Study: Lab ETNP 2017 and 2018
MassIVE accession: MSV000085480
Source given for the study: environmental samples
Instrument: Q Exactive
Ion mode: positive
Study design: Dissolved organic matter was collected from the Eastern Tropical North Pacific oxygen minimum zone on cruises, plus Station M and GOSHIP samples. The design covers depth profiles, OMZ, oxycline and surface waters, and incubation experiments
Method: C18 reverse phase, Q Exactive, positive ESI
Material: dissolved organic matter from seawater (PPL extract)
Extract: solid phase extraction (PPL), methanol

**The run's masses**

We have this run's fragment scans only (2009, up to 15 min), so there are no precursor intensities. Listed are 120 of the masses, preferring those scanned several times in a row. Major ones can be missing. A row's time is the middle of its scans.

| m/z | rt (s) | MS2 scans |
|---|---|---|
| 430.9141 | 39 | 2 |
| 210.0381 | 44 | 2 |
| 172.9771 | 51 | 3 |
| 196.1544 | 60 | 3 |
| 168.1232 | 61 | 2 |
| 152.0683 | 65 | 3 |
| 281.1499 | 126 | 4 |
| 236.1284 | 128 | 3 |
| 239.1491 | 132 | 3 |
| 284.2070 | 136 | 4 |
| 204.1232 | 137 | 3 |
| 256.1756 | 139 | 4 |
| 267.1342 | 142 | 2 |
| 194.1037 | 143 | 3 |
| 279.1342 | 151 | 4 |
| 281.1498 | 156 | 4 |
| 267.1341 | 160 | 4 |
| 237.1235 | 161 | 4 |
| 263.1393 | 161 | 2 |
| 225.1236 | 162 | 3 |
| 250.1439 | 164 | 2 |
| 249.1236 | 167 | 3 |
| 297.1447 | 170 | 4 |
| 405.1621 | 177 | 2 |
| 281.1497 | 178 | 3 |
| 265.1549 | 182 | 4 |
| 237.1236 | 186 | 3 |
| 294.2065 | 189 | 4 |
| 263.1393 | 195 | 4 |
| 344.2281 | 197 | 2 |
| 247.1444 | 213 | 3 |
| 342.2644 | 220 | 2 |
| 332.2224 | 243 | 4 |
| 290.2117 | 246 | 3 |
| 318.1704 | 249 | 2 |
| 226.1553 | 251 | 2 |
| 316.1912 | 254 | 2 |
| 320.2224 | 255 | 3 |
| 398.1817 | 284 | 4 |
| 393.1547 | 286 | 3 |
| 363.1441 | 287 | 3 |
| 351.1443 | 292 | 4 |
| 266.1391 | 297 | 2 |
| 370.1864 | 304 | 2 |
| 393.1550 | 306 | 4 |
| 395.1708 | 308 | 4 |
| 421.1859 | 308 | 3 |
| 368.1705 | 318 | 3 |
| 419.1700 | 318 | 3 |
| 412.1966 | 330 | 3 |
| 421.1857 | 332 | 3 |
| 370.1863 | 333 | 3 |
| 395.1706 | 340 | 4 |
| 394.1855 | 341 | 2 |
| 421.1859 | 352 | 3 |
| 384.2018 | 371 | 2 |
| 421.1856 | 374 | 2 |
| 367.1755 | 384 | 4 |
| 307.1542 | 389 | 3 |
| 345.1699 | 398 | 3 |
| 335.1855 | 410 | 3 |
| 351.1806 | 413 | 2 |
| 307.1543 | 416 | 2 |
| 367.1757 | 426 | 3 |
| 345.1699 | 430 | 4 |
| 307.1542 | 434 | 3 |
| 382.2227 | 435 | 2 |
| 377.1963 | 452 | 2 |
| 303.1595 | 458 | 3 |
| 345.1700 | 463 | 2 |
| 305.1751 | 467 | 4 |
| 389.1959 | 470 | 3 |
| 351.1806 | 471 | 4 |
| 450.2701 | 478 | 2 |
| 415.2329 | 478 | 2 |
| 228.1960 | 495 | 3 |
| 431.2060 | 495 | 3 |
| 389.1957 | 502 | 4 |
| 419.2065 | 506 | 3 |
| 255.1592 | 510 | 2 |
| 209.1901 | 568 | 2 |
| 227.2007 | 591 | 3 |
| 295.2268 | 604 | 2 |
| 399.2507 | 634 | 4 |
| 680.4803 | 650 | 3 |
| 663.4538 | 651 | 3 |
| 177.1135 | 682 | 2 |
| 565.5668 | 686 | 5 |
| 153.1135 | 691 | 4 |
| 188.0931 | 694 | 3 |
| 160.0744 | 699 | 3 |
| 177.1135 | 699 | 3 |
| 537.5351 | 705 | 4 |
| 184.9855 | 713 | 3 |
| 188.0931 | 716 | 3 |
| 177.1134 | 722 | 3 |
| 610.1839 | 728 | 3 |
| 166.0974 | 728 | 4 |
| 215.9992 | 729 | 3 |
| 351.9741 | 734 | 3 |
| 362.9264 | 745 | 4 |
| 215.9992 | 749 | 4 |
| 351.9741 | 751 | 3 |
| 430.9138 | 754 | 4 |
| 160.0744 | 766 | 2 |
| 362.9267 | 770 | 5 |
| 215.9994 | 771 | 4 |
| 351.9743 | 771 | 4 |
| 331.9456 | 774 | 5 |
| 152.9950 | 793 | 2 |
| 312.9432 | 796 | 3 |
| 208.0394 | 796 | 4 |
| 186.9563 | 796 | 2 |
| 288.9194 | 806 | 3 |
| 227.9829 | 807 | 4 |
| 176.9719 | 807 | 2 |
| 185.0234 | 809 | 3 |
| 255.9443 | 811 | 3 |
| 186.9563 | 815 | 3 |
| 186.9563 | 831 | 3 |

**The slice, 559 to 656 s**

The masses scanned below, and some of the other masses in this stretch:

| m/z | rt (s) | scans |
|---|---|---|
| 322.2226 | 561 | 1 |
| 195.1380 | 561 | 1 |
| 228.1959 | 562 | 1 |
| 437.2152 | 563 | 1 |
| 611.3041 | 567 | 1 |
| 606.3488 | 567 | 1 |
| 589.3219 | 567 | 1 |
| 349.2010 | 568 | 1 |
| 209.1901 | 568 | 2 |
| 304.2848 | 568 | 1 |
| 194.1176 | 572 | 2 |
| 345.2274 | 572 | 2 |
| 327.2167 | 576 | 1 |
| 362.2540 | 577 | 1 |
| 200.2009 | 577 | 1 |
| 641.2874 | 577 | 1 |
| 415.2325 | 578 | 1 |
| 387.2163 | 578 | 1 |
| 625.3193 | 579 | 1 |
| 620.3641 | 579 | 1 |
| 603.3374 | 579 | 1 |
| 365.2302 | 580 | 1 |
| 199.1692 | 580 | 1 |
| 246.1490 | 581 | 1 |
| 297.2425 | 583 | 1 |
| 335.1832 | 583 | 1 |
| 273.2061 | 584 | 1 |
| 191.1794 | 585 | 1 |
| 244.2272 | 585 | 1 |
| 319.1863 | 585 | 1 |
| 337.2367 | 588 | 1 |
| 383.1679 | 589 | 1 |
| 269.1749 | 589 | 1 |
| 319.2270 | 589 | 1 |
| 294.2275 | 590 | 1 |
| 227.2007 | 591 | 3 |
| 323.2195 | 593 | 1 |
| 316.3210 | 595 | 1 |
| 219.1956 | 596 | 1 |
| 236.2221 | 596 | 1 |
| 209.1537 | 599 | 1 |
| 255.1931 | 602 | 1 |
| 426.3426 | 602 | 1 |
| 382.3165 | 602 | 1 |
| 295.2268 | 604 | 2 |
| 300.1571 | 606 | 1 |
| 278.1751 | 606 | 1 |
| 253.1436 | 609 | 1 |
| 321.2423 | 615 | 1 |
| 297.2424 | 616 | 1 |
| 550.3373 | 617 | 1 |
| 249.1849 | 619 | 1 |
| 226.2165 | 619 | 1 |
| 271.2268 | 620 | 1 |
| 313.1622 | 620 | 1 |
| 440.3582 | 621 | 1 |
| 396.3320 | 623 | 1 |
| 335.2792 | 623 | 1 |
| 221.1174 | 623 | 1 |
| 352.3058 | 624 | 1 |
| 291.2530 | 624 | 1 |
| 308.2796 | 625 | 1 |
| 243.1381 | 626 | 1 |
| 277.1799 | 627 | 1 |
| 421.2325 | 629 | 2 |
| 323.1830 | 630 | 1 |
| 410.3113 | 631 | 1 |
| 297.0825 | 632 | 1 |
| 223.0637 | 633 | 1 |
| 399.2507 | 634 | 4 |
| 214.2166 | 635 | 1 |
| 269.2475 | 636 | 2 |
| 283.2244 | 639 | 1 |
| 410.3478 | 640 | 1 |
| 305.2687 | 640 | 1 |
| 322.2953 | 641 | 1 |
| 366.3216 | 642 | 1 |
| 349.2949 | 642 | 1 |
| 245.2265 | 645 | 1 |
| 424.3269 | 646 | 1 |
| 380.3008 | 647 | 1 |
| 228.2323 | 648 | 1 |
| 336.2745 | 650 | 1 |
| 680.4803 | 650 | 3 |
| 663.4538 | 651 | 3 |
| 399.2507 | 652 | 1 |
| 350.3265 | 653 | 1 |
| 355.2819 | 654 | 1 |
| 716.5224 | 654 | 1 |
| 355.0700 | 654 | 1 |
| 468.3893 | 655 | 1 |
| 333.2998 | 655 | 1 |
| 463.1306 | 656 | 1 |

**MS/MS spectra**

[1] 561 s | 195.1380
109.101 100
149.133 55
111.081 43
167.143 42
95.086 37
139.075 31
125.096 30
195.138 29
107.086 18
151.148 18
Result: Ion C12H19O2+, likely [M+H]+ of C12H18O2; structure open. Confidence 0.87.
Assigned peaks: m/z 195.138 C12H19O2+ precursor; m/z 167.143 C11H19O+ (loss of CO); m/z 151.148 C11H19+ (loss of CO2); m/z 149.133 C11H17+ (loss of CH2O2); m/z 139.075 C8H11O2+ (loss of C4H8); m/z 125.096 C8H13O+ (loss of C4H6O); m/z 111.081 C7H11O+ (loss of C5H8O); m/z 109.101 C8H13+ (loss of C4H6O2); m/z 107.086 C8H11+ (loss of C4H8O2); m/z 95.086 C7H11+

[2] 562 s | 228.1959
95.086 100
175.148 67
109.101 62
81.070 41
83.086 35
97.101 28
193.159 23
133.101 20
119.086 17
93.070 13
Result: Ion formula C13H26NO2+; adduct and structure open. Confidence 1.00. Class: Fatty Acyls.
Assigned peaks: m/z 193.159 C13H21O+ (loss of H2O + NH3); m/z 175.148 C13H19+ (loss of 2 H2O + NH3); m/z 133.101 C10H13+; m/z 119.086 C9H11+; m/z 109.101 C8H13+; m/z 97.101 C7H13+; m/z 95.086 C7H11+; m/z 93.070 C7H9+; m/z 83.086 C6H11+; m/z 81.070 C6H9+

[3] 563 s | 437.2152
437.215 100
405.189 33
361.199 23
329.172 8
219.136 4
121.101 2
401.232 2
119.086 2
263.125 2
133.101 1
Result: Ion C21H34NaO8+, likely [M+Na]+ of C21H34O8; structure open. Confidence 0.94.
Assigned peaks: m/z 437.215 C21H34NaO8+ precursor; m/z 405.189 C20H30NaO7+ (loss of CH4O); m/z 361.199 C19H30NaO5+ (loss of C2H4O3); m/z 329.172 C18H26NaO4+; m/z 263.125 C13H20NaO4+; m/z 219.136 C12H20NaO2+; m/z 133.101 C10H13+; m/z 121.101 C9H13+; m/z 119.086 C9H11+

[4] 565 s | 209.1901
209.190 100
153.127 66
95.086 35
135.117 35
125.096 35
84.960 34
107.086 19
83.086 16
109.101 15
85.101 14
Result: Ion formula C14H25O+; adduct and structure open. Confidence 1.00.
Assigned peaks: m/z 209.190 C14H25O+ precursor; m/z 153.127 C10H17O+ (loss of C4H8); m/z 135.117 C10H15+ (loss of C4H10O); m/z 125.096 C8H13O+ (loss of C6H12); m/z 109.101 C8H13+; m/z 107.086 C8H11+; m/z 95.086 C7H11+; m/z 85.101 C6H13+; m/z 83.086 C6H11+

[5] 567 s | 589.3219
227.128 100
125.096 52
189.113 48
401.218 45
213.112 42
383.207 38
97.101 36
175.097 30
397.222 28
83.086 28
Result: Ion formula C29H49O12+; adduct and structure open. Confidence 1.00. Class: Glycerolipids.
Assigned peaks: m/z 401.218 C20H33O8+; m/z 397.222 C21H33O7+; m/z 383.207 C20H31O7+; m/z 227.128 C12H19O4+; m/z 213.112 C11H17O4+; m/z 189.113 C9H17O4+; m/z 175.097 C8H15O4+; m/z 125.096 C8H13O+; m/z 97.101 C7H13+; m/z 83.086 C6H11+

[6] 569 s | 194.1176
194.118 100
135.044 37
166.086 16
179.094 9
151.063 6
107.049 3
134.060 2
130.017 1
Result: Ion formula C11H16NO2+; adduct and structure open. Confidence 1.00.
Assigned peaks: m/z 194.118 C11H16NO2+ precursor; m/z 179.094 C10H13NO2+•; m/z 166.086 C9H12NO2+ (loss of C2H4); m/z 151.063 C8H9NO2+•; m/z 135.044 C8H7O2+ (loss of C3H9N); m/z 134.060 C8H8NO+ (loss of C3H8O); m/z 107.049 C7H7O+ (loss of C4H9NO)
Chance of each structure: Ethyl 4-(dimethylamino)benzoate, CCOC(=O)c1ccc(N(C)C)cc1 as [M+H]+ 0.24; 2-ethoxy-4-[1-hydroxy-2-(methylamino)ethyl]phenol, CCOc1cc(C(O)CNC)ccc1O as [M+H-H2O]+ 0.07; none of these 0.69

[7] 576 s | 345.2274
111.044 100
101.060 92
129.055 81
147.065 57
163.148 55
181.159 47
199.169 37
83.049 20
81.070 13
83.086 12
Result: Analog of 3-hydroxylauroyl glutamic acid (CCCCCCCCCC(O)CC(=O)NC(CCC(=O)O)C(=O)O); mass difference -0.9952, +CH -N. (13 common, 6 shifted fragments) Ion C18H33O6+, neutral C18H32O6. Treat the relationship as a lead only.
Assigned peaks: m/z 181.159 C12H21O+; m/z 163.148 C12H19+; m/z 147.065 C6H11O4+; m/z 129.055 C6H9O3+; m/z 101.060 C5H9O2+; m/z 83.086 C6H11+; m/z 83.049 C5H7O+; m/z 81.070 C6H9+

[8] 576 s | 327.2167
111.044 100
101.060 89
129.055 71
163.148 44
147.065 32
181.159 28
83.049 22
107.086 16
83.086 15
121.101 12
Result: Level 3: related to the [M+H-H2O]+ ion of 3-hydroxylauroyl glutamic acid, CCCCCCCCCC(O)CC(=O)NC(CCC(=O)O)C(=O)O, with +CH -N (-0.9952 Da). (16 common, 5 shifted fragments) Ion formula C18H31O5+. Treat the relationship as a lead only.
Assigned peaks: m/z 181.159 C12H21O+; m/z 163.148 C12H19+; m/z 147.065 C6H11O4+; m/z 129.055 C6H9O3+; m/z 121.101 C9H13+; m/z 107.086 C8H11+; m/z 101.060 C5H9O2+; m/z 83.086 C6H11+; m/z 83.049 C5H7O+

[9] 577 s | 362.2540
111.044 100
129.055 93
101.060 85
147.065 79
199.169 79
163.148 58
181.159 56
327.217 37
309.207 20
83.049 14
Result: Ion formula C18H36NO6+; adduct and structure open. Confidence 1.00. Class: Fatty Acyls.
Assigned peaks: m/z 327.217 C18H31O5+ (loss of H2O + NH3); m/z 309.207 C18H29O4+ (loss of 2 H2O + NH3); m/z 199.169 C12H23O2+; m/z 181.159 C12H21O+; m/z 163.148 C12H19+; m/z 147.065 C6H11O4+; m/z 129.055 C6H9O3+; m/z 111.044 C6H7O2+; m/z 101.060 C5H9O2+; m/z 83.049 C5H7O+

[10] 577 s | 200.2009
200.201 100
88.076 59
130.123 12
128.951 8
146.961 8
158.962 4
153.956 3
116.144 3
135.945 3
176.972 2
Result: Ion C12H26NO+, likely [M+H]+ of C12H25NO; structure open. Confidence 0.98.
Assigned peaks: m/z 200.201 C12H26NO+ precursor; m/z 130.123 C7H16NO+ (loss of C5H10); m/z 116.144 C7H18N+ (loss of C5H8O); m/z 88.076 C4H10NO+

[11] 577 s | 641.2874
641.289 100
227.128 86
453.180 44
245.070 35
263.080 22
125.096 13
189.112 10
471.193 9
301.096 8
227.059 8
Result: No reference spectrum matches. Formula: undetermined. Small ions: 125.096 C8H13O+.

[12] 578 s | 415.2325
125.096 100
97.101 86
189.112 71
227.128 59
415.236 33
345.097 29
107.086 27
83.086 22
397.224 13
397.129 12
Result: Ion formula C21H35O8+; adduct and structure open. Confidence 0.94.
Assigned peaks: m/z 415.236 C21H35O8+ precursor; m/z 227.128 C12H19O4+; m/z 189.112 C9H17O4+; m/z 125.096 C8H13O+; m/z 107.086 C8H11+; m/z 97.101 C7H13+; m/z 83.086 C6H11+

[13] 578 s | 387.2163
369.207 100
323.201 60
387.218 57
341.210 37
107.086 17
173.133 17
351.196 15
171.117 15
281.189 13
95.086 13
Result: Ion formula C23H31O5+; adduct and structure open. Confidence 0.99.
Assigned peaks: m/z 387.218 C23H31O5+ precursor; m/z 369.207 C23H29O4+ (loss of H2O); m/z 351.196 C23H27O3+ (loss of 2 H2O); m/z 341.210 C22H29O3+ (loss of CH2O2); m/z 323.201 C22H27O2+ (loss of CH2O2 + H2O); m/z 281.189 C20H25O+; m/z 173.133 C13H17+; m/z 171.117 C13H15+; m/z 107.086 C8H11+; m/z 95.086 C7H11+

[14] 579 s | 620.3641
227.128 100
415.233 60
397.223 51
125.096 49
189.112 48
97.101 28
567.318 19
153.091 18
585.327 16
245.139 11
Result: Tentative composition C30H54NO12+.
Assigned peaks: m/z 585.327 C30H49O11+ (loss of H2O + NH3); m/z 567.318 C30H47O10+ (loss of 2 H2O + NH3); m/z 415.233 C21H35O8+; m/z 397.223 C21H33O7+; m/z 245.139 C12H21O5+; m/z 227.128 C12H19O4+; m/z 189.112 C9H17O4+; m/z 153.091 C9H13O2+; m/z 125.096 C8H13O+; m/z 97.101 C7H13+

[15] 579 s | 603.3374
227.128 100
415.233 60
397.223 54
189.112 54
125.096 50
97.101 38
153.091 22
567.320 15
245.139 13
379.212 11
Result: Ion formula C30H51O12+; adduct and structure open. Confidence 0.97.
Assigned peaks: m/z 415.233 C21H35O8+; m/z 397.223 C21H33O7+; m/z 379.212 C21H31O6+; m/z 245.139 C12H21O5+; m/z 227.128 C12H19O4+; m/z 189.112 C9H17O4+; m/z 153.091 C9H13O2+; m/z 125.096 C8H13O+; m/z 97.101 C7H13+

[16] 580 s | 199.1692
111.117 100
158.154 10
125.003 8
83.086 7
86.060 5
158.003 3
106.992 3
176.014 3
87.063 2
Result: Ion formula C12H23O2+; adduct and structure open. Confidence 0.97.
Assigned peaks: m/z 111.117 C8H15+ (loss of C4H8O2); m/z 83.086 C6H11+

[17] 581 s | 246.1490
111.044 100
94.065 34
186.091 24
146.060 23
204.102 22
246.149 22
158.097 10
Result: Ion C15H20NO2+, likely [M+H]+ of C15H19NO2; structure open. Confidence 0.82.
Assigned peaks: m/z 246.149 C15H20NO2+ precursor; m/z 204.102 C12H14NO2+ (loss of C3H6); m/z 186.091 C12H12NO+ (loss of C3H8O); m/z 158.097 C11H12N+ (loss of C4H8O2); m/z 146.060 C9H8NO+; m/z 111.044 C6H7O2+; m/z 94.065 C6H8N+

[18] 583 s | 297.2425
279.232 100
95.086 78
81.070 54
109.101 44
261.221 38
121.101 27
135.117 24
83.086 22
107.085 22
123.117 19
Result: Ion formula C18H33O3+; adduct and structure open. Confidence 1.00.
Assigned peaks: m/z 279.232 C18H31O2+ (loss of H2O); m/z 261.221 C18H29O+ (loss of 2 H2O); m/z 135.117 C10H15+; m/z 123.117 C9H15+; m/z 121.101 C9H13+; m/z 109.101 C8H13+; m/z 107.085 C8H11+; m/z 95.086 C7H11+; m/z 83.086 C6H11+; m/z 81.070 C6H9+

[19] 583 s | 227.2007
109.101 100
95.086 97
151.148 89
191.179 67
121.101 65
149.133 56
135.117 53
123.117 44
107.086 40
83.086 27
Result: Ion formula C14H27O2+; adduct and structure open. Confidence 1.00.
Assigned peaks: m/z 191.179 C14H23+ (loss of 2 H2O); m/z 151.148 C11H19+ (loss of C3H8O2); m/z 149.133 C11H17+; m/z 123.117 C9H15+; m/z 121.101 C9H13+; m/z 109.101 C8H13+; m/z 107.086 C8H11+; m/z 95.086 C7H11+; m/z 83.086 C6H11+

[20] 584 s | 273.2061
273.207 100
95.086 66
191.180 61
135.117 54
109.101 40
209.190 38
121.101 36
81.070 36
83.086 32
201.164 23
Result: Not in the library, but it fragments like Brassylic acid (O=C(O)CCCCCCCCCCCC(=O)O) offset by +28.0313 = +C2H4. (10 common, 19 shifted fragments) That gives C15H28O4 ([M+H]+). Likely change: C2H4 more (chain two carbons longer, or two methyls). The formula is firmer than the structure.
Assigned peaks: m/z 273.207 C15H29O4+ precursor; m/z 209.190 C14H25O+ (loss of CH2O2 + H2O); m/z 201.164 C15H21+; m/z 191.180 C14H23+; m/z 135.117 C10H15+; m/z 121.101 C9H13+; m/z 109.101 C8H13+; m/z 95.086 C7H11+; m/z 83.086 C6H11+; m/z 81.070 C6H9+

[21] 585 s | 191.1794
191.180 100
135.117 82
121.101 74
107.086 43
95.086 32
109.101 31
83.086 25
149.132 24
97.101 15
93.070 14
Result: Ion formula C14H23+; adduct and structure open. Confidence 1.00.
Assigned peaks: m/z 191.180 C14H23+ precursor; m/z 149.132 C11H17+ (loss of C3H6); m/z 135.117 C10H15+ (loss of C4H8); m/z 121.101 C9H13+ (loss of C5H10); m/z 109.101 C8H13+ (loss of C6H10); m/z 107.086 C8H11+ (loss of C6H12); m/z 97.101 C7H13+ (loss of C7H10); m/z 95.086 C7H11+ (loss of C7H12); m/z 93.070 C7H9+ (loss of C7H14); m/z 83.086 C6H11+

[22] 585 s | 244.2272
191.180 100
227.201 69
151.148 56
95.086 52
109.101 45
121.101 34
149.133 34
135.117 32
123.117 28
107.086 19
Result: Ion formula C14H30NO2+; adduct and structure open. Confidence 1.00.
Assigned peaks: m/z 227.201 C14H27O2+ (loss of NH3); m/z 191.180 C14H23+ (loss of 2 H2O + NH3); m/z 151.148 C11H19+; m/z 149.133 C11H17+; m/z 123.117 C9H15+; m/z 121.101 C9H13+; m/z 109.101 C8H13+; m/z 107.086 C8H11+; m/z 95.086 C7H11+

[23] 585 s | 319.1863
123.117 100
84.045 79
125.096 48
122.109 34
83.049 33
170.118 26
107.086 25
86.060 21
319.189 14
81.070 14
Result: Ion C14H27N2O6+, likely [M+NH4]+ of C14H23NO6; structure open. Confidence 0.89. Class: Fatty Acyls. This ion alone may not settle the call.
Assigned peaks: m/z 319.189 C14H27N2O6+ precursor; m/z 170.118 C9H16NO2+; m/z 125.096 C8H13O+; m/z 123.117 C9H15+; m/z 107.086 C8H11+; m/z 86.060 C4H8NO+; m/z 84.045 C4H6NO+; m/z 83.049 C5H7O+; m/z 81.070 C6H9+

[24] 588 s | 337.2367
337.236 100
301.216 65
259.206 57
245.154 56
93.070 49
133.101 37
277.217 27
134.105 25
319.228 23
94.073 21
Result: Ion formula C20H33O4+; adduct and structure open. Confidence 0.99.
Assigned peaks: m/z 337.236 C20H33O4+ precursor; m/z 319.228 C20H31O3+ (loss of H2O); m/z 301.216 C20H29O2+ (loss of 2 H2O); m/z 277.217 C18H29O2+ (loss of C2H4O2); m/z 259.206 C18H27O+ (loss of C2H6O3); m/z 133.101 C10H13+; m/z 93.070 C7H9+

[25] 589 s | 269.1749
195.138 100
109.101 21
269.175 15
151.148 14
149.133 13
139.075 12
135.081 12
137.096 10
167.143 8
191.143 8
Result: Ion C15H25O4+, likely [M+H]+ of C15H24O4; structure open. Confidence 0.91.
Assigned peaks: m/z 269.175 C15H25O4+ precursor; m/z 195.138 C12H19O2+ (loss of C3H6O2); m/z 191.143 C13H19O+ (loss of C2H6O3); m/z 167.143 C11H19O+; m/z 151.148 C11H19+; m/z 149.133 C11H17+; m/z 139.075 C8H11O2+; m/z 137.096 C9H13O+; m/z 135.081 C9H11O+; m/z 109.101 C8H13+

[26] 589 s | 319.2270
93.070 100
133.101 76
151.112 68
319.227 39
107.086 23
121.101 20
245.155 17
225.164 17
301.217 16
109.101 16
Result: Ion formula C20H31O3+; adduct and structure open. Confidence 1.00.
Assigned peaks: m/z 319.227 C20H31O3+ precursor; m/z 301.217 C20H29O2+ (loss of H2O); m/z 225.164 C17H21+; m/z 151.112 C10H15O+; m/z 133.101 C10H13+; m/z 121.101 C9H13+; m/z 109.101 C8H13+; m/z 107.086 C8H11+; m/z 93.070 C7H9+

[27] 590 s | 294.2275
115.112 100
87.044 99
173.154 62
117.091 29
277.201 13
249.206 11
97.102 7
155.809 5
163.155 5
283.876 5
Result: Ion C14H32NO5+, likely [M+NH4]+ of C14H28O5; structure open. Confidence 0.98.
Assigned peaks: m/z 277.201 C14H29O5+ (loss of NH3); m/z 249.206 C13H29O4+ (loss of CH3NO); m/z 173.154 C10H21O2+; m/z 117.091 C6H13O2+; m/z 115.112 C7H15O+; m/z 97.102 C7H13+; m/z 87.044 C4H7O2+
Chance of each structure for C14H28O5 [M+NH4]+: 2-[2-(2-butoxypropoxy)propoxy]propyl formate, CCCCOC(C)COC(C)COC(C)COC=O 0.09; CCCCOCC(C)OCC(C)OCC(C)OC=O (in silico) 0.07; CCCCOCCCOCCCOCCCOC=O (in silico) 0.03; 2-[2-(2-butan-2-yloxypropoxy)propoxy]propyl formate, CCC(C)OC(C)COC(C)COC(C)COC=O 0.03; none of these 0.78

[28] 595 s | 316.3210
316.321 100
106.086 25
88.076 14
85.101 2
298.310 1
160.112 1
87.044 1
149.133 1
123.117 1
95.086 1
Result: Ion formula C19H42NO2+; adduct and structure open. Confidence 1.00.
Assigned peaks: m/z 316.321 C19H42NO2+ precursor; m/z 298.310 C19H40NO+ (loss of H2O); m/z 87.044 C4H7O2+; m/z 85.101 C6H13+

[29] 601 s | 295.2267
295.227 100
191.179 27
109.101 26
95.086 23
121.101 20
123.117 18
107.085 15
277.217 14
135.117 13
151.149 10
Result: Ion formula C18H31O3+; adduct and structure open. Confidence 1.00.
Assigned peaks: m/z 295.227 C18H31O3+ precursor; m/z 277.217 C18H29O2+ (loss of H2O); m/z 191.179 C14H23+; m/z 151.149 C11H19+; m/z 135.117 C10H15+; m/z 123.117 C9H15+; m/z 121.101 C9H13+; m/z 109.101 C8H13+; m/z 107.085 C8H11+; m/z 95.086 C7H11+

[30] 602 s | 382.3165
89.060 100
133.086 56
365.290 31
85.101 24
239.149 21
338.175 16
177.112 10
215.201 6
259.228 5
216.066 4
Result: Ion C19H44NO6+, likely [M+NH4]+ of C19H40O6; structure open. Confidence 0.99. Class: Organooxygen compounds.
Assigned peaks: m/z 365.290 C19H41O6+ (loss of NH3); m/z 239.149 C10H23O6+; m/z 177.112 C8H17O4+; m/z 133.086 C6H13O3+; m/z 89.060 C4H9O2+; m/z 85.101 C6H13+

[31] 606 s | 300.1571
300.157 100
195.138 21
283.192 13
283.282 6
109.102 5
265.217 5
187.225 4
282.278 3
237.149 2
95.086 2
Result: Ion formula C16H23NNaO3+; adduct and structure open. This ion alone may not settle the call. Confidence 0.97.
Assigned peaks: m/z 300.157 C16H23NNaO3+ precursor; m/z 237.149 C14H21O3+ (loss of C2H2NNa); m/z 195.138 C12H19O2+; m/z 109.102 C8H13+; m/z 95.086 C7H11+

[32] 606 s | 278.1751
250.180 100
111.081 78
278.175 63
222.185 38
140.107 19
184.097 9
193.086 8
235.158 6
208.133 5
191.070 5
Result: Ion C16H24NO3+, likely [M+H]+ of C16H23NO3; structure open. Confidence 0.75.
Assigned peaks: m/z 278.175 C16H24NO3+ precursor; m/z 250.180 C15H24NO2+ (loss of CO); m/z 222.185 C14H24NO+ (loss of C2O2); m/z 208.133 C12H18NO2+ (loss of C4H6O); m/z 193.086 C11H13O3+ (loss of C5H11N); m/z 191.070 C11H11O3+ (loss of C5H13N); m/z 184.097 C9H14NO3+ (loss of C7H10); m/z 140.107 C8H14NO+; m/z 111.081 C7H11O+

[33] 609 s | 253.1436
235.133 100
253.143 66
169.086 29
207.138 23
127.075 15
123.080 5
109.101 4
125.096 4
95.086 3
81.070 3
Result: Ion C14H21O4+, likely [M+H]+ of C14H20O4; structure open. Confidence 0.94.
Assigned peaks: m/z 253.143 C14H21O4+ precursor; m/z 235.133 C14H19O3+ (loss of H2O); m/z 207.138 C13H19O2+ (loss of CH2O2); m/z 169.086 C9H13O3+ (loss of C5H8O); m/z 127.075 C7H11O2+; m/z 123.080 C8H11O+; m/z 109.101 C8H13+

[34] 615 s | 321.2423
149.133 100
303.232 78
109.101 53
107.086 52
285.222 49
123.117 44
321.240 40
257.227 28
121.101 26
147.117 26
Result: Ion formula C20H33O3+; adduct and structure open. Confidence 1.00. Class: Prenol lipids.
Assigned peaks: m/z 321.240 C20H33O3+ precursor; m/z 303.232 C20H31O2+ (loss of H2O); m/z 285.222 C20H29O+ (loss of 2 H2O); m/z 257.227 C19H29+ (loss of CH2O2 + H2O); m/z 149.133 C11H17+; m/z 147.117 C11H15+; m/z 123.117 C9H15+; m/z 121.101 C9H13+; m/z 109.101 C8H13+; m/z 107.086 C8H11+

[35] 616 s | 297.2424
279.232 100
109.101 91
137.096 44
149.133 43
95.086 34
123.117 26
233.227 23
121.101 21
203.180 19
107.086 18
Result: Ion C18H33O3+, likely [M+H]+ of C18H32O3; structure open. Confidence 0.76.
Assigned peaks: m/z 279.232 C18H31O2+ (loss of H2O); m/z 233.227 C17H29+ (loss of CH2O2 + H2O); m/z 203.180 C15H23+; m/z 149.133 C11H17+; m/z 137.096 C9H13O+; m/z 123.117 C9H15+; m/z 121.101 C9H13+; m/z 109.101 C8H13+; m/z 107.086 C8H11+; m/z 95.086 C7H11+

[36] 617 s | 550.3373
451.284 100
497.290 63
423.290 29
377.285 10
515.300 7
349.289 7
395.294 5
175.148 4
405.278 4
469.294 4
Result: Tentative composition C30H48NO8+. Confidence 0.76.
Assigned peaks: m/z 515.300 C30H43O7+ (loss of H2O + NH3); m/z 497.290 C30H41O6+ (loss of 2 H2O + NH3); m/z 451.284 C29H39O4+; m/z 423.290 C28H39O3+; m/z 395.294 C27H39O2+; m/z 377.285 C27H37O+; m/z 349.289 C26H37+; m/z 175.148 C13H19+

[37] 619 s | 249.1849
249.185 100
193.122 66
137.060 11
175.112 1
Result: Ion formula C16H25O2+; adduct and structure open. Confidence 1.00.
Assigned peaks: m/z 249.185 C16H25O2+ precursor; m/z 193.122 C12H17O2+ (loss of C4H8); m/z 137.060 C8H9O2+

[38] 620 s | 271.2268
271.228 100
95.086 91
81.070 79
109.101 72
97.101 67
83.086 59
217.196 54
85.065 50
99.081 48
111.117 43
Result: Level 3: related to the [M+H]+ ion of 12-Hydroxy lauric acid, O=C(O)CCCCCCCCCCCO, with +C4H6 (+54.0470 Da). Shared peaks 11, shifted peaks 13. So [M+H]+ of C16H30O3. The link is tentative.
Assigned peaks: m/z 271.228 C16H31O3+ precursor; m/z 217.196 C16H25+ (loss of 3 H2O); m/z 111.117 C8H15+; m/z 109.101 C8H13+; m/z 99.081 C6H11O+; m/z 97.101 C7H13+; m/z 95.086 C7H11+; m/z 85.065 C5H9O+; m/z 83.086 C6H11+; m/z 81.070 C6H9+

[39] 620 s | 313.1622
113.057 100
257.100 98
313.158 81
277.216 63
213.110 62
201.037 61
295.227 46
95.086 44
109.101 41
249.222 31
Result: Ion C14H26NaO6+, likely [M+Na]+ of C14H26O6; structure open. Confidence 0.95.
Assigned peaks: m/z 257.100 C10H18NaO6+ (loss of C4H8); m/z 213.110 C9H18NaO4+; m/z 201.037 C6H10NaO6+; m/z 113.057 C4H10NaO2+; m/z 109.101 C8H13+; m/z 95.086 C7H11+

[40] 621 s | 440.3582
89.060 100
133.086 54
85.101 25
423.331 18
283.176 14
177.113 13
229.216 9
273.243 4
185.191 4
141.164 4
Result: Ion C22H50NO7+, likely [M+NH4]+ of C22H46O7; structure open. Confidence 0.99. Class: Organooxygen compounds.
Assigned peaks: m/z 423.331 C22H47O7+ (loss of NH3); m/z 283.176 C12H27O7+; m/z 229.216 C14H29O2+; m/z 185.191 C12H25O+; m/z 177.113 C8H17O4+; m/z 133.086 C6H13O3+; m/z 89.060 C4H9O2+; m/z 85.101 C6H13+
Chance of each structure for C22H46O7 [M+NH4]+: CCCCCCCCCCOCCOCCOCCOCCOCCOCCO 0.45; CC(C)CCCCCCCOCCOCCOCCOCCOCCOCCO 0.06; none of these 0.49

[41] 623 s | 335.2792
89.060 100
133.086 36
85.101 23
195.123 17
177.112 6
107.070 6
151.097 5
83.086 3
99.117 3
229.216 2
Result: Ion formula C18H39O5+; adduct and structure open. Confidence 1.00. Class: Organooxygen compounds.
Assigned peaks: m/z 195.123 C8H19O5+; m/z 151.097 C6H15O4+; m/z 107.070 C4H11O3+; m/z 85.101 C6H13+

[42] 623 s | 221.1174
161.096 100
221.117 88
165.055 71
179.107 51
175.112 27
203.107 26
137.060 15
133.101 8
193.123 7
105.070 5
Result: Ion formula C13H17O3+; adduct and structure open. Confidence 1.00.
Assigned peaks: m/z 221.117 C13H17O3+ precursor; m/z 203.107 C13H15O2+ (loss of H2O); m/z 193.123 C12H17O2+ (loss of CO); m/z 179.107 C11H15O2+ (loss of C2H2O); m/z 175.112 C12H15O+ (loss of CH2O2); m/z 165.055 C9H9O3+ (loss of C4H8); m/z 161.096 C11H13O+ (loss of C2H4O2); m/z 137.060 C8H9O2+ (loss of C5H8O); m/z 133.101 C10H13+ (loss of C3H4O3); m/z 105.070 C8H9+

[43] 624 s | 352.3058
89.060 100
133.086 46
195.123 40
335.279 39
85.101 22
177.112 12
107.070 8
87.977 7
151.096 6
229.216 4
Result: Ion C18H42NO5+, likely [M+NH4]+ of C18H38O5; structure open. Confidence 0.98. Class: Organooxygen compounds.
Assigned peaks: m/z 335.279 C18H39O5+ (loss of NH3); m/z 195.123 C8H19O5+; m/z 151.096 C6H15O4+; m/z 107.070 C4H11O3+; m/z 85.101 C6H13+
Chance of each structure for C18H38O5 [M+NH4]+: 2-[2-[2-(2-decoxyethoxy)ethoxy]ethoxy]ethanol, CCCCCCCCCCOCCOCCOCCOCCO 0.37; 2-[2-[2-[2-(8-methylnonoxy)ethoxy]ethoxy]ethoxy]ethanol, CC(C)CCCCCCCOCCOCCOCCOCCO 0.05; none of these 0.58

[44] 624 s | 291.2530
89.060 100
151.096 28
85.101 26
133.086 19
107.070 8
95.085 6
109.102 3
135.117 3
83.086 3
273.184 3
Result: Ion formula C16H35O4+; adduct and structure open. Confidence 1.00. Class: Organooxygen compounds.
Assigned peaks: m/z 151.096 C6H15O4+; m/z 107.070 C4H11O3+; m/z 95.085 C7H11+; m/z 85.101 C6H13+

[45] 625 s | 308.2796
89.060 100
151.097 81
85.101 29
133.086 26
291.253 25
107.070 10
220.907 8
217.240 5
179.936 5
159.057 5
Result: [M+NH4]+ of C16H34O4; a weak lead is 2-[2-(2-decoxyethoxy)ethoxy]ethanol, CCCCCCCCCCOCCOCCOCCO or something close to it. Confidence 0.56. Class: Organooxygen compounds.
Assigned peaks: m/z 291.253 C16H35O4+ (loss of NH3); m/z 151.097 C6H15O4+; m/z 107.070 C4H11O3+; m/z 85.101 C6H13+

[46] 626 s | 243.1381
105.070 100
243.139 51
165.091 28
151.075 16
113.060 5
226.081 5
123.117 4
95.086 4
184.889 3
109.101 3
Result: Ion formula C16H19O2+; adduct and structure open. Confidence 1.00. Class: Stilbenes. May be an in-source fragment.
Assigned peaks: m/z 243.139 C16H19O2+ precursor; m/z 165.091 C10H13O2+ (loss of C6H6); m/z 151.075 C9H11O2+ (loss of C7H8); m/z 123.117 C9H15+; m/z 113.060 C6H9O2+; m/z 105.070 C8H9+

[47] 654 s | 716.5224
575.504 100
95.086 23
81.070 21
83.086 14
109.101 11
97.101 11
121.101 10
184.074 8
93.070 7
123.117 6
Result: Ion formula C39H75NO8P+; adduct and structure open. Confidence 1.00. Class: Glycerophospholipids.
Assigned peaks: m/z 575.504 C37H67O4+; m/z 184.074 C5H15NO4P+; m/z 123.117 C9H15+; m/z 121.101 C9H13+; m/z 109.101 C8H13+; m/z 97.101 C7H13+; m/z 95.086 C7H11+; m/z 93.070 C7H9+; m/z 83.086 C6H11+; m/z 81.070 C6H9+

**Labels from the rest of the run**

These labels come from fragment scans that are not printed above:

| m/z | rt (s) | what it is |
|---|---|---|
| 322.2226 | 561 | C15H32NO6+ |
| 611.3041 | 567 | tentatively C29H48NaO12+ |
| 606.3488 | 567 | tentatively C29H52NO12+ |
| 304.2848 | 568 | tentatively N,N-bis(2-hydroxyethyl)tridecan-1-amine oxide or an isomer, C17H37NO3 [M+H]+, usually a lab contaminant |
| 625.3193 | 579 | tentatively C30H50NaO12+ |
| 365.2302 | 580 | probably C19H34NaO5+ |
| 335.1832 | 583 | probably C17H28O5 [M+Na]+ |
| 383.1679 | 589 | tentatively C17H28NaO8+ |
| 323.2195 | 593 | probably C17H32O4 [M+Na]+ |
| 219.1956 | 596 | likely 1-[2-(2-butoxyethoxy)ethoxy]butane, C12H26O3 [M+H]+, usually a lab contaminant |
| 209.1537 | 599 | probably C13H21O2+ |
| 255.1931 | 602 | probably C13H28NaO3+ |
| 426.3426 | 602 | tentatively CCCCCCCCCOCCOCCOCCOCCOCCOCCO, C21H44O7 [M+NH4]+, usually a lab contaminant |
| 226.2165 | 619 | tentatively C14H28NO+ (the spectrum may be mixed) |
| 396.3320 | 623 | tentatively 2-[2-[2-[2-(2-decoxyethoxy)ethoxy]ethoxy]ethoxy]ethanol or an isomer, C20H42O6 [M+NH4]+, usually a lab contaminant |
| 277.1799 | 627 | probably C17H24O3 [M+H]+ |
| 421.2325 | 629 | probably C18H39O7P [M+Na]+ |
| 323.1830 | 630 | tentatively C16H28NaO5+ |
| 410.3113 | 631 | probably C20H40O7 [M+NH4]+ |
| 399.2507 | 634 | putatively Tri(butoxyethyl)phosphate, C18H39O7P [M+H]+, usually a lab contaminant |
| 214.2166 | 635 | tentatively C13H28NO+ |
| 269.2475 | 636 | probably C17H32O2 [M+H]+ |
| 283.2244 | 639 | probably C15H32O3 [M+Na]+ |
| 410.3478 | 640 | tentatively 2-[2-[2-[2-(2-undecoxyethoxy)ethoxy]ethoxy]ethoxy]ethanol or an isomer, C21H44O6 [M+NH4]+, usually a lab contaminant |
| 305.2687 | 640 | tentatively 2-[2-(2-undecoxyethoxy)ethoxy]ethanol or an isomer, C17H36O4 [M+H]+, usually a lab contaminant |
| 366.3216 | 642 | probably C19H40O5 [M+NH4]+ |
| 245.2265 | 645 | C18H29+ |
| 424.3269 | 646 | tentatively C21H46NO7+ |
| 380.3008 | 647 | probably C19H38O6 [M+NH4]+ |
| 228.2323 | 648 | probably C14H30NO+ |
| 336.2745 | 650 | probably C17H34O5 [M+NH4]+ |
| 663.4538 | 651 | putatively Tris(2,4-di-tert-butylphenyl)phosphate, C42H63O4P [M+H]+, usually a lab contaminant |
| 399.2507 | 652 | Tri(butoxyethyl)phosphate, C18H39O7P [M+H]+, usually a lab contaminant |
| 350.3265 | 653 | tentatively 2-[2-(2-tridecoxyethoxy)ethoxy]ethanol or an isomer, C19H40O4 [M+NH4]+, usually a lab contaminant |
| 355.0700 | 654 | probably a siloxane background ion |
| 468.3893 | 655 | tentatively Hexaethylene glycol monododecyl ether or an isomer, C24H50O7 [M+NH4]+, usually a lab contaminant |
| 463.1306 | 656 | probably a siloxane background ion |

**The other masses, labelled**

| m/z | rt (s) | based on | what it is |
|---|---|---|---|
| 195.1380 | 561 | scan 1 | probably C12H18O2 [M+H]+ |
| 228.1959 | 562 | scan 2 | C13H26NO2+ |
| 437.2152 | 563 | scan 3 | probably C21H34O8 [M+Na]+ |
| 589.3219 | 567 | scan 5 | C29H49O12+ |
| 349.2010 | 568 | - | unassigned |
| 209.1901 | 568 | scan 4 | C14H25O+ |
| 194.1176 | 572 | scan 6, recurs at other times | C11H16NO2+ (perhaps background, or a peak's tail) |
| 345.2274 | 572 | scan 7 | C18H33O6+ |
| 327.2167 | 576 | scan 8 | C18H31O5+ |
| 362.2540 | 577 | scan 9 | C18H36NO6+ |
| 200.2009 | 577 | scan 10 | probably C12H25NO [M+H]+ |
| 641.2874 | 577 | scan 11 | unassigned |
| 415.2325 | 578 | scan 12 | C21H35O8+ |
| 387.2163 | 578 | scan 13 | C23H31O5+ |
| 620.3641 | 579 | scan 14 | tentatively C30H54NO12+ |
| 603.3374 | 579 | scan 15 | C30H51O12+ |
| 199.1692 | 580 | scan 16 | C12H23O2+ |
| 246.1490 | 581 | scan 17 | probably C15H19NO2 [M+H]+ |
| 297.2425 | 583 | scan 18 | C18H33O3+ |
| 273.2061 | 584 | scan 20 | probably C15H28O4 [M+H]+ |
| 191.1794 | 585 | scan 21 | C14H23+ |
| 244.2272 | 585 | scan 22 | C14H30NO2+ |
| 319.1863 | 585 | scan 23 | probably C14H23NO6 [M+NH4]+ |
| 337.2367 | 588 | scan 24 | C20H33O4+ |
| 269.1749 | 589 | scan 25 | probably C15H24O4 [M+H]+ |
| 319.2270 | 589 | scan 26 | C20H31O3+ |
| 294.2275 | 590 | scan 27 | probably C14H28O5 [M+NH4]+ |
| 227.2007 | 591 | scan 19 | C14H27O2+ |
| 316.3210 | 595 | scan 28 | C19H42NO2+ |
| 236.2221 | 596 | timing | probably [M+NH4]+ of the molecule that gives 219.1956 (likely 1-[2-(2-butoxyethoxy)ethoxy]butane), usually a lab contaminant |
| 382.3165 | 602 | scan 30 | probably C19H40O6 [M+NH4]+ |
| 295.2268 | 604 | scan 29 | C18H31O3+ |
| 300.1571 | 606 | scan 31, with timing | probably [M+Na]+ of the molecule that gives 278.1751 (C16H23NO3) |
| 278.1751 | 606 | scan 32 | probably C16H23NO3 [M+H]+ |
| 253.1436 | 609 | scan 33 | probably C14H20O4 [M+H]+ |
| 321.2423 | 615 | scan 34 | C20H33O3+ |
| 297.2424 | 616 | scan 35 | probably C18H32O3 [M+H]+ |
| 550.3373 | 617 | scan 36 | tentatively C30H48NO8+ |
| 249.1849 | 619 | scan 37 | C16H25O2+ |
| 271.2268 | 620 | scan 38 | probably C16H30O3 [M+H]+ |
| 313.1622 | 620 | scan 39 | probably C14H26O6 [M+Na]+ |
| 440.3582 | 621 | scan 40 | probably C22H46O7 [M+NH4]+ |
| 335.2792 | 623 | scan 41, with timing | probably [M+H]+ of the molecule that gives 352.3058 (C18H38O5) |
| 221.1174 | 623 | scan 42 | C13H17O3+ |
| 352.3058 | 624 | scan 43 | probably C18H38O5 [M+NH4]+ |
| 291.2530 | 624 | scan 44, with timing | probably [M+H]+ of the molecule that gives 308.2796 (tentatively 2-[2-(2-decoxyethoxy)ethoxy]ethanol or an isomer), usually a lab contaminant |
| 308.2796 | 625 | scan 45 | tentatively 2-[2-(2-decoxyethoxy)ethoxy]ethanol or an isomer, C16H34O4 [M+NH4]+, usually a lab contaminant |
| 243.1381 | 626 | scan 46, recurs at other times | C16H19O2+ (perhaps background, or a peak's tail) |
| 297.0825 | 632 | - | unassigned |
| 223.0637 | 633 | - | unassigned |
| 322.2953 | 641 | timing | probably [M+NH4]+ of the molecule that gives 305.2687 (tentatively 2-[2-(2-undecoxyethoxy)ethoxy]ethanol or an isomer), usually a lab contaminant |
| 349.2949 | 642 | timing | probably [M+H]+ of the molecule that gives 366.3216 (C19H40O5) |
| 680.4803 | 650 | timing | probably [M+NH4]+ of the molecule that gives 663.4538 (putatively Tris(2,4-di-tert-butylphenyl)phosphate), usually a lab contaminant |
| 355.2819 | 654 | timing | probably [M+Na]+ of the molecule that gives 350.3265 (tentatively 2-[2-(2-tridecoxyethoxy)ethoxy]ethanol or an isomer), usually a lab contaminant |
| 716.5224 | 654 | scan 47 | C39H75NO8P+ |
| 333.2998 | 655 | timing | probably [M+H]+ of the molecule that gives 350.3265 (tentatively 2-[2-(2-tridecoxyethoxy)ethoxy]ethanol or an isomer), usually a lab contaminant |

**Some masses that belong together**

- At 596 s, 2 masses probably come from one molecule, likely 1-[2-(2-butoxyethoxy)ethoxy]butane (C12H26O3), usually a lab contaminant: 219.1956 [M+H]+ and 236.2221 [M+NH4]+.
- At 606 s, 2 masses probably come from one molecule, C16H23NO3: 278.1751 [M+H]+ and 300.1571 [M+Na]+.
- At 624 s, 2 masses probably come from one molecule, C18H38O5: 352.3058 [M+NH4]+ and 335.2792 [M+H]+.
- At 625 s, 2 masses probably come from one molecule, tentatively 2-[2-(2-decoxyethoxy)ethoxy]ethanol or an isomer (C16H34O4), usually a lab contaminant: 308.2796 [M+NH4]+ and 291.2530 [M+H]+.
- At 640 s, 2 masses probably come from one molecule, tentatively 2-[2-(2-undecoxyethoxy)ethoxy]ethanol or an isomer (C17H36O4), usually a lab contaminant: 305.2687 [M+H]+ and 322.2953 [M+NH4]+.
- At 642 s, 2 masses probably come from one molecule, C19H40O5: 366.3216 [M+NH4]+ and 349.2949 [M+H]+.
- At 651 s, 2 masses probably come from one molecule, putatively Tris(2,4-di-tert-butylphenyl)phosphate (C42H63O4P), usually a lab contaminant: 663.4538 [M+H]+ and 680.4803 [M+NH4]+.
- At 653 s, 3 masses probably come from one molecule, tentatively 2-[2-(2-tridecoxyethoxy)ethoxy]ethanol or an isomer (C19H40O4), usually a lab contaminant: 350.3265 [M+NH4]+, 333.2998 [M+H]+ and 355.2819 [M+Na]+.